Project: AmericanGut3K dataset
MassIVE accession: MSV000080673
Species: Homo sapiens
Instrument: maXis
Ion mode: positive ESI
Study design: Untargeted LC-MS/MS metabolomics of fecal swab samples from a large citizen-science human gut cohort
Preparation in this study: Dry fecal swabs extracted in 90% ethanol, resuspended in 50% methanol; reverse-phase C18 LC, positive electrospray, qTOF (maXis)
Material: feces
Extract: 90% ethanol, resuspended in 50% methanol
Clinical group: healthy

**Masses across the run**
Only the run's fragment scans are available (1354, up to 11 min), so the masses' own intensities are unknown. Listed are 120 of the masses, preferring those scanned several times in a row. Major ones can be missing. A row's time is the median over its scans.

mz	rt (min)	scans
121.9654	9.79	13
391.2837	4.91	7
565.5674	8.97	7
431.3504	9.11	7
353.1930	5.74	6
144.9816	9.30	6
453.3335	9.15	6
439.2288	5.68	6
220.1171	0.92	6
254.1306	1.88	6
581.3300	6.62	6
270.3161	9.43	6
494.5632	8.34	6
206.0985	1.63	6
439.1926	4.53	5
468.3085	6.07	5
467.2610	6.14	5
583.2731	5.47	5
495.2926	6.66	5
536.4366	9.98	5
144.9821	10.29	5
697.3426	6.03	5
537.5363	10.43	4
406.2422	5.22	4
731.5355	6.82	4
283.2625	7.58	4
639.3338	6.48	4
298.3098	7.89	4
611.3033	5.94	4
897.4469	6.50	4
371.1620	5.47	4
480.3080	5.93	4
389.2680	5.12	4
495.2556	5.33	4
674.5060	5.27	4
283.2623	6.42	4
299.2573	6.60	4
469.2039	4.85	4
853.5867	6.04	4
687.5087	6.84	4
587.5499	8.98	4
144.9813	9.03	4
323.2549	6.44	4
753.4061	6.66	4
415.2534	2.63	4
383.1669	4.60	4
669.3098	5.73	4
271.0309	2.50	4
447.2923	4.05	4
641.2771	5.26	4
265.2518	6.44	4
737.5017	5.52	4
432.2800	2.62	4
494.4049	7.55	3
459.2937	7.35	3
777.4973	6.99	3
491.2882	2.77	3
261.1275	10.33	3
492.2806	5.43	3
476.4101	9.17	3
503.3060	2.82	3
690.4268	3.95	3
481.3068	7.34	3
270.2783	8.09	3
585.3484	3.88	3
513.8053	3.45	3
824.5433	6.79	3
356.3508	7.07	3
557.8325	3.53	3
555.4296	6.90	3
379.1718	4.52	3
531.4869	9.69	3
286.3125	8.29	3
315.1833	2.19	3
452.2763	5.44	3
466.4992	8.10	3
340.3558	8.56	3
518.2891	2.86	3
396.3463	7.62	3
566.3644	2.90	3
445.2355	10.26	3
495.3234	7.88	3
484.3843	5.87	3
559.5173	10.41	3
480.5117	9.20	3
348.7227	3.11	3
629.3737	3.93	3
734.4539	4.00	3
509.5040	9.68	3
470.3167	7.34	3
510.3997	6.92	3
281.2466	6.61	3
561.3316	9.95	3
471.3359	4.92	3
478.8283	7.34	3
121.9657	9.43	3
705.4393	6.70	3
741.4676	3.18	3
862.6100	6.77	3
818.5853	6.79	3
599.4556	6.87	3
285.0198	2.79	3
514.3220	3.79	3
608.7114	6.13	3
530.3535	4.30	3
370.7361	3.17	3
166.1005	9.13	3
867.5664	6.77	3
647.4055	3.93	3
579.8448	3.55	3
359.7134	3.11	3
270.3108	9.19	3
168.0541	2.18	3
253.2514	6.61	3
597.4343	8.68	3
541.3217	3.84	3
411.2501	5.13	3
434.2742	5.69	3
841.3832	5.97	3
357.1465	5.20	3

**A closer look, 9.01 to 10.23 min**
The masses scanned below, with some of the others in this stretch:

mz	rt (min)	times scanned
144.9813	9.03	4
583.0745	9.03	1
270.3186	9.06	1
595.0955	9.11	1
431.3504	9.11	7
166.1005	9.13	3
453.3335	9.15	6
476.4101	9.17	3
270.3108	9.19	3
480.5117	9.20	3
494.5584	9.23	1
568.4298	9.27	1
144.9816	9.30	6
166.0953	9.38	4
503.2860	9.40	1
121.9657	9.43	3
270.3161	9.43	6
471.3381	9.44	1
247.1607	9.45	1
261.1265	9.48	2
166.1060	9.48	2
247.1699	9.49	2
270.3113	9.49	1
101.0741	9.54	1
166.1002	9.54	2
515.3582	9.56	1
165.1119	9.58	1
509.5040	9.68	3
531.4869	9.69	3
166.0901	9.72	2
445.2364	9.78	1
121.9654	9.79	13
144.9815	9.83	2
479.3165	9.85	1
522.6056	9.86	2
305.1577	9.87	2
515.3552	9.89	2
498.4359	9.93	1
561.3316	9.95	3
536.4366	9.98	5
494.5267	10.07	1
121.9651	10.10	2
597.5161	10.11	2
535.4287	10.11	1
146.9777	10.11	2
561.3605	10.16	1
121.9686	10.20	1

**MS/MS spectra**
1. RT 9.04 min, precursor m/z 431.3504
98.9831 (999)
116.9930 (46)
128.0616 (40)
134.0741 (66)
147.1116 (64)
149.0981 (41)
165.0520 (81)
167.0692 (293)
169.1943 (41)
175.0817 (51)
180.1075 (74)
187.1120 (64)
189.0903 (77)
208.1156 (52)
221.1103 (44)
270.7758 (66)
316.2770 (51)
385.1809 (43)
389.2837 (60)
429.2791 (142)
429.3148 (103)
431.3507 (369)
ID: The ion is C28H47O3+. A better scan would help confirm this. Some main peaks are unassigned, so the spectrum may be mixed.

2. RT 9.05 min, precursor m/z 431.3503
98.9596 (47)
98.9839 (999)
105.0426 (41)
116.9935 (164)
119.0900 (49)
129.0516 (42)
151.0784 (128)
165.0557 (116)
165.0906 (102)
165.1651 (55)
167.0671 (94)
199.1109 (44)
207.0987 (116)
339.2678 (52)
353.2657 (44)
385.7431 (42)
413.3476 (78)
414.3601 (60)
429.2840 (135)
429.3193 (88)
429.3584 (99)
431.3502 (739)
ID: Best ion formula, uncertain: C28H47O3+. A better scan would help confirm this. Some main peaks are unassigned, so the spectrum may be mixed.

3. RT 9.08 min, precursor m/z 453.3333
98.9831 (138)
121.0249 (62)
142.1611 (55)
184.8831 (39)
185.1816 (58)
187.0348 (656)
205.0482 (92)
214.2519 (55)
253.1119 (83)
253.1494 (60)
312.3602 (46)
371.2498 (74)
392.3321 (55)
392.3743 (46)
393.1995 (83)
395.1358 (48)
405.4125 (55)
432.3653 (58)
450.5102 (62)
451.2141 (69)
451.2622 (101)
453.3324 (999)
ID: Best ion formula, uncertain: C30H45O3+. A better scan would help confirm this.

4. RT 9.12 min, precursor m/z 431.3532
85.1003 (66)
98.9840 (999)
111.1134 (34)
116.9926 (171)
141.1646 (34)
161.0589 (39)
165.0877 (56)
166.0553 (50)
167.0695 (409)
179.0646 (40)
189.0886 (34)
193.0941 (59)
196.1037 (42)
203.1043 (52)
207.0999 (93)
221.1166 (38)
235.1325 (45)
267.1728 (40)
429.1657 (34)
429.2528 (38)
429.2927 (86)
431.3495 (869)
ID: The ion is C28H47O3+. A better scan would help confirm this.

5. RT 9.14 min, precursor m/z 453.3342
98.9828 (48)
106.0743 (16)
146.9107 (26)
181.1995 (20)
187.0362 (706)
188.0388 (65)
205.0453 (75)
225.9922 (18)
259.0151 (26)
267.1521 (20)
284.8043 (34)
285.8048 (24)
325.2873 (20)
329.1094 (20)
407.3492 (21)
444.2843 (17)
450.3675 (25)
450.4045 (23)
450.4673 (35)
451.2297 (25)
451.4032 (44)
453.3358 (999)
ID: Best ion formula, uncertain: C30H45O3+. A better scan would help confirm this.

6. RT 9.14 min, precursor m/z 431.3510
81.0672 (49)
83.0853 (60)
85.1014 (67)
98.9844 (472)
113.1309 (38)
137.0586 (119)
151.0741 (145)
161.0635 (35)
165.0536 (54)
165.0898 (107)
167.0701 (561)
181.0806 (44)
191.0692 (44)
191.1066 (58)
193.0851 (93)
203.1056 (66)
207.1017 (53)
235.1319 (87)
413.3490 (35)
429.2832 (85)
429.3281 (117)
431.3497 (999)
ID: Best ion formula, uncertain: C28H47O3+. A better scan would help confirm this. (p = 0.86).
Assigned peaks:
431.3497 C28H47O3+ (precursor)
235.1319 C14H19O3+
207.1017 C12H15O3+
203.1056 C13H15O2+
193.0851 C11H13O3+
191.1066 C12H15O2+
191.0692 C11H11O3+
167.0701 C9H11O3+
165.0898 C10H13O2+
165.0536 C9H9O3+
151.0741 C9H11O2+
137.0586 C8H9O2+
85.1014 C6H13+
83.0853 C6H11+

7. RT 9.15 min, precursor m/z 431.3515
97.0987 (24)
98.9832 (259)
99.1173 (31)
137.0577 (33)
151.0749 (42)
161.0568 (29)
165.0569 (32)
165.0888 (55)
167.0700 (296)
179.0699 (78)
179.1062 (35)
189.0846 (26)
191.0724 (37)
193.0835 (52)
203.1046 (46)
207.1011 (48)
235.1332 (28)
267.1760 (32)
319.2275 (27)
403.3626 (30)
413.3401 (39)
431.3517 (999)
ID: Best ion formula, uncertain: C28H47O3+. A better scan would help confirm this.

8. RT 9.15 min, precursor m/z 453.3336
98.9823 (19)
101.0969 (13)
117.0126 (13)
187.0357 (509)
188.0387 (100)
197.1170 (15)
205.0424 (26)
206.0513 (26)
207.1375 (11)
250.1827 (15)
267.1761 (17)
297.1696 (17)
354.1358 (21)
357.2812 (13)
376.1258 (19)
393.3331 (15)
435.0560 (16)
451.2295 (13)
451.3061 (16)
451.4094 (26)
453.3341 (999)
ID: Best ion formula, uncertain: C30H45O3+. A better scan would help confirm this.

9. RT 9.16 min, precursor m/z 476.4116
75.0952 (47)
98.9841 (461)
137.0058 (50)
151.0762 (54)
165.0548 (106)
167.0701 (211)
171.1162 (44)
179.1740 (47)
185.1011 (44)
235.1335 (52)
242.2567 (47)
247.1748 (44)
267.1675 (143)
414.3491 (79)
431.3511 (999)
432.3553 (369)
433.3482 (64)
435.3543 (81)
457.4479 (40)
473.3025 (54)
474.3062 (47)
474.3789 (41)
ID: Best ion formula, uncertain: C30H54NO3+. A better scan would help confirm this. (p = 0.80).
Assigned peaks:
431.3511 C28H47O3+
235.1335 C14H19O3+
171.1162 C13H15+
167.0701 C9H11O3+
165.0548 C9H9O3+

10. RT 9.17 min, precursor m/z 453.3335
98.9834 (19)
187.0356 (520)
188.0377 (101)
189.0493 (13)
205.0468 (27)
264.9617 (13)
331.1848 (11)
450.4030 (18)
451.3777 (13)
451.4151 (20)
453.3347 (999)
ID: Best ion formula, uncertain: C30H45O3+. A better scan would help confirm this.

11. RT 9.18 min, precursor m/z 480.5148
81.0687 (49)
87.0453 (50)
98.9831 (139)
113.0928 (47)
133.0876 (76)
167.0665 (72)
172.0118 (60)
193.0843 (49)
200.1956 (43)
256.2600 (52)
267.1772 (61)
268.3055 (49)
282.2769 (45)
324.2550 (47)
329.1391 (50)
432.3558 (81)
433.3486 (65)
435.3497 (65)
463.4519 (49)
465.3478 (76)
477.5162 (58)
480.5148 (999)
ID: Best ion formula, uncertain: C32H66NO+. A better scan would help confirm this.

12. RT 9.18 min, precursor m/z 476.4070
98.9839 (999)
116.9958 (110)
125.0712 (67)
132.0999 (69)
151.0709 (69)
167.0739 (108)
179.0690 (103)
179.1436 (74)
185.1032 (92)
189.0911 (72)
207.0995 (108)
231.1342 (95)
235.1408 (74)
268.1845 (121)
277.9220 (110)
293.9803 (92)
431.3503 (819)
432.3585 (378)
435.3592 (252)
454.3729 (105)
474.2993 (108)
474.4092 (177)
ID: Best ion formula, uncertain: C30H54NO3+. A better scan would help confirm this. Some main peaks are unassigned, so the spectrum may be mixed.

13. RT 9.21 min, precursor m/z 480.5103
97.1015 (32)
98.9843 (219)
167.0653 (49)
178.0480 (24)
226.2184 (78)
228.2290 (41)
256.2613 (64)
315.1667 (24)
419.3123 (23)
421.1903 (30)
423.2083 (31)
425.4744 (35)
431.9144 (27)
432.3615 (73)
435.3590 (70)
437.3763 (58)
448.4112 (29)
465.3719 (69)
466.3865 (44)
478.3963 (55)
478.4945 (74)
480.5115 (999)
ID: Best ion formula, uncertain: C32H66NO+. A better scan would help confirm this.

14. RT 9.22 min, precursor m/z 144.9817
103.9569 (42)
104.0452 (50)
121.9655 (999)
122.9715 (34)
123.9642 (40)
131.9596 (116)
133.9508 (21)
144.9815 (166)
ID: Reads as inorganic or metal-containing ion. (p = 0.80)

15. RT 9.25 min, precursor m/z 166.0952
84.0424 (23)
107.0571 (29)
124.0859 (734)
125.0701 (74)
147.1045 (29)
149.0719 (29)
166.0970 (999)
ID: C8H12N3O+; most likely C8H11N3O as [M+H]+. No structure assigned. (p = 0.89).
Assigned peaks:
166.0970 C8H12N3O+ (precursor)
125.0701 C6H9N2O+
124.0859 C6H10N3+
Structure candidates for C8H11N3O [M+H]+, most likely first:
CC(=O)Nc1ccc(C)c(N)n1 (in silico): 0.08
CC(=O)Nc1cc(C)cc(N)n1 (in silico): 0.04
CC(=O)Nc1nc(N)ccc1C (in silico): 0.03
none of these: 0.85

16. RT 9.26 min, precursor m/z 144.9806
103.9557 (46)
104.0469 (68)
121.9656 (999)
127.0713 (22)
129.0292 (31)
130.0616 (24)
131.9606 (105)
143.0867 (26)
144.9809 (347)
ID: Best ion formula, uncertain: C2H7ClO3P+. A better scan would help confirm this. Some main peaks are unassigned, so the spectrum may be mixed.

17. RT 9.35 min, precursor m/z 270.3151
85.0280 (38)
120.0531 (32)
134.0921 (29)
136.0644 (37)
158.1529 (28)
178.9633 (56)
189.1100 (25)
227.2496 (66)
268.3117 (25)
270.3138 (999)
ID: Best ion formula, uncertain: C18H40N+.

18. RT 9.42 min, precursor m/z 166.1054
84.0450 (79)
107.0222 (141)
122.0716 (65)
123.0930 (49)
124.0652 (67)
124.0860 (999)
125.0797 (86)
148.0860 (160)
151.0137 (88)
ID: No annotation.

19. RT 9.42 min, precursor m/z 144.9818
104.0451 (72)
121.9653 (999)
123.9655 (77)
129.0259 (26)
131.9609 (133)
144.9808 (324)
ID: Reads as inorganic or metal-containing ion. (p = 0.80)

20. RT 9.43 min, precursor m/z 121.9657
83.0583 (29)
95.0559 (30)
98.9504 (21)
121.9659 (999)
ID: Reads as inorganic or metal-containing ion. A better scan would help confirm this. (p = 0.66)

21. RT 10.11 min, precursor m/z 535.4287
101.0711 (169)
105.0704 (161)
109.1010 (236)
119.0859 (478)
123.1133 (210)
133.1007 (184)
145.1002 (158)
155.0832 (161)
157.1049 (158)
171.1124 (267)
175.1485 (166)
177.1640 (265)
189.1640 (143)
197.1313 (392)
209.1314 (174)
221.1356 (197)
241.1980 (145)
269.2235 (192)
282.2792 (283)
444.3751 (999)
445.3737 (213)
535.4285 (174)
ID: Best ion formula, uncertain: C40H55+. (p = 0.53).
Assigned peaks:
535.4285 C40H55+ (precursor)
444.3751 C33H48+•
209.1314 C16H17+
197.1313 C15H17+
189.1640 C14H21+
177.1640 C13H21+
175.1485 C13H19+
145.1002 C11H13+
133.1007 C10H13+
119.0859 C9H11+
109.1010 C8H13+
105.0704 C8H9+

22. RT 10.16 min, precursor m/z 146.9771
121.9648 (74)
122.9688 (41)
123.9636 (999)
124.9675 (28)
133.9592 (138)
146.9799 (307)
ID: Reads as inorganic or metal-containing ion. (p = 0.80)

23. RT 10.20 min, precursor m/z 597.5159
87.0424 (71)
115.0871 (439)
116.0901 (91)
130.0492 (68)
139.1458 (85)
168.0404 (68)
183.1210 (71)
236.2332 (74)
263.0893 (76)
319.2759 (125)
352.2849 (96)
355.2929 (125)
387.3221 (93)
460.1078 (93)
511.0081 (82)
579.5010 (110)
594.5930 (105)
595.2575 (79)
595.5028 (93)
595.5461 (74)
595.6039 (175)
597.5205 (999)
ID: By mass alone: 130.0492 C5H8NO3+, 115.0871 C5H11N2O+.

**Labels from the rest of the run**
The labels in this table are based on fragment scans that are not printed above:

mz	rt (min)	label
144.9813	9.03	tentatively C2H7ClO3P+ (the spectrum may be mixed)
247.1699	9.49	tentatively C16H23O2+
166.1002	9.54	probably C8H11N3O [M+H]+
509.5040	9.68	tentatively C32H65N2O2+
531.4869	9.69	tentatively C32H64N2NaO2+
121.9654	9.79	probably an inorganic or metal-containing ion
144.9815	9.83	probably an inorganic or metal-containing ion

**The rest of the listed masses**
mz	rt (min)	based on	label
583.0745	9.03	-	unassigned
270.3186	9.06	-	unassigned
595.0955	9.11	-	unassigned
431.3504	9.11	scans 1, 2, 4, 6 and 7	probably C28H47O3+ (the spectrum may be mixed)
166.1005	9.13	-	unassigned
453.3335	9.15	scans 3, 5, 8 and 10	tentatively C30H45O3+
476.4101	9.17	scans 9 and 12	tentatively C30H54NO3+
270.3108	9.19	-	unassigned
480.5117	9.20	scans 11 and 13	tentatively C32H66NO+
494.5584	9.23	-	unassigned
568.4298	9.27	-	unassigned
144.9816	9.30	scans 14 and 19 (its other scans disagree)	probably an inorganic or metal-containing ion
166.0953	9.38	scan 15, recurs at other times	probably C8H11N3O [M+H]+ (perhaps background, or a peak's tail)
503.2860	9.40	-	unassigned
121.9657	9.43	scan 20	probably an inorganic or metal-containing ion
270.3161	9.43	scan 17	tentatively C18H40N+
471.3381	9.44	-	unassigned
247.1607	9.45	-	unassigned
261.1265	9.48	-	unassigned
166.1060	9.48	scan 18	unassigned
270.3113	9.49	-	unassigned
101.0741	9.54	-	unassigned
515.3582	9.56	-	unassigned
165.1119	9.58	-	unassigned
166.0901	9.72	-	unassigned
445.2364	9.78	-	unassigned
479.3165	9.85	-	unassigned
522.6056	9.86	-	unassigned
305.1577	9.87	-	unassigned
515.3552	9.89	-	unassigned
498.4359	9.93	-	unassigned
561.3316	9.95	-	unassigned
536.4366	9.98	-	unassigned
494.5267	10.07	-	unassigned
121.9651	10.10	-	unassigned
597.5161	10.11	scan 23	unassigned
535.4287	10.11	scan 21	tentatively C40H55+
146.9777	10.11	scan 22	probably an inorganic or metal-containing ion
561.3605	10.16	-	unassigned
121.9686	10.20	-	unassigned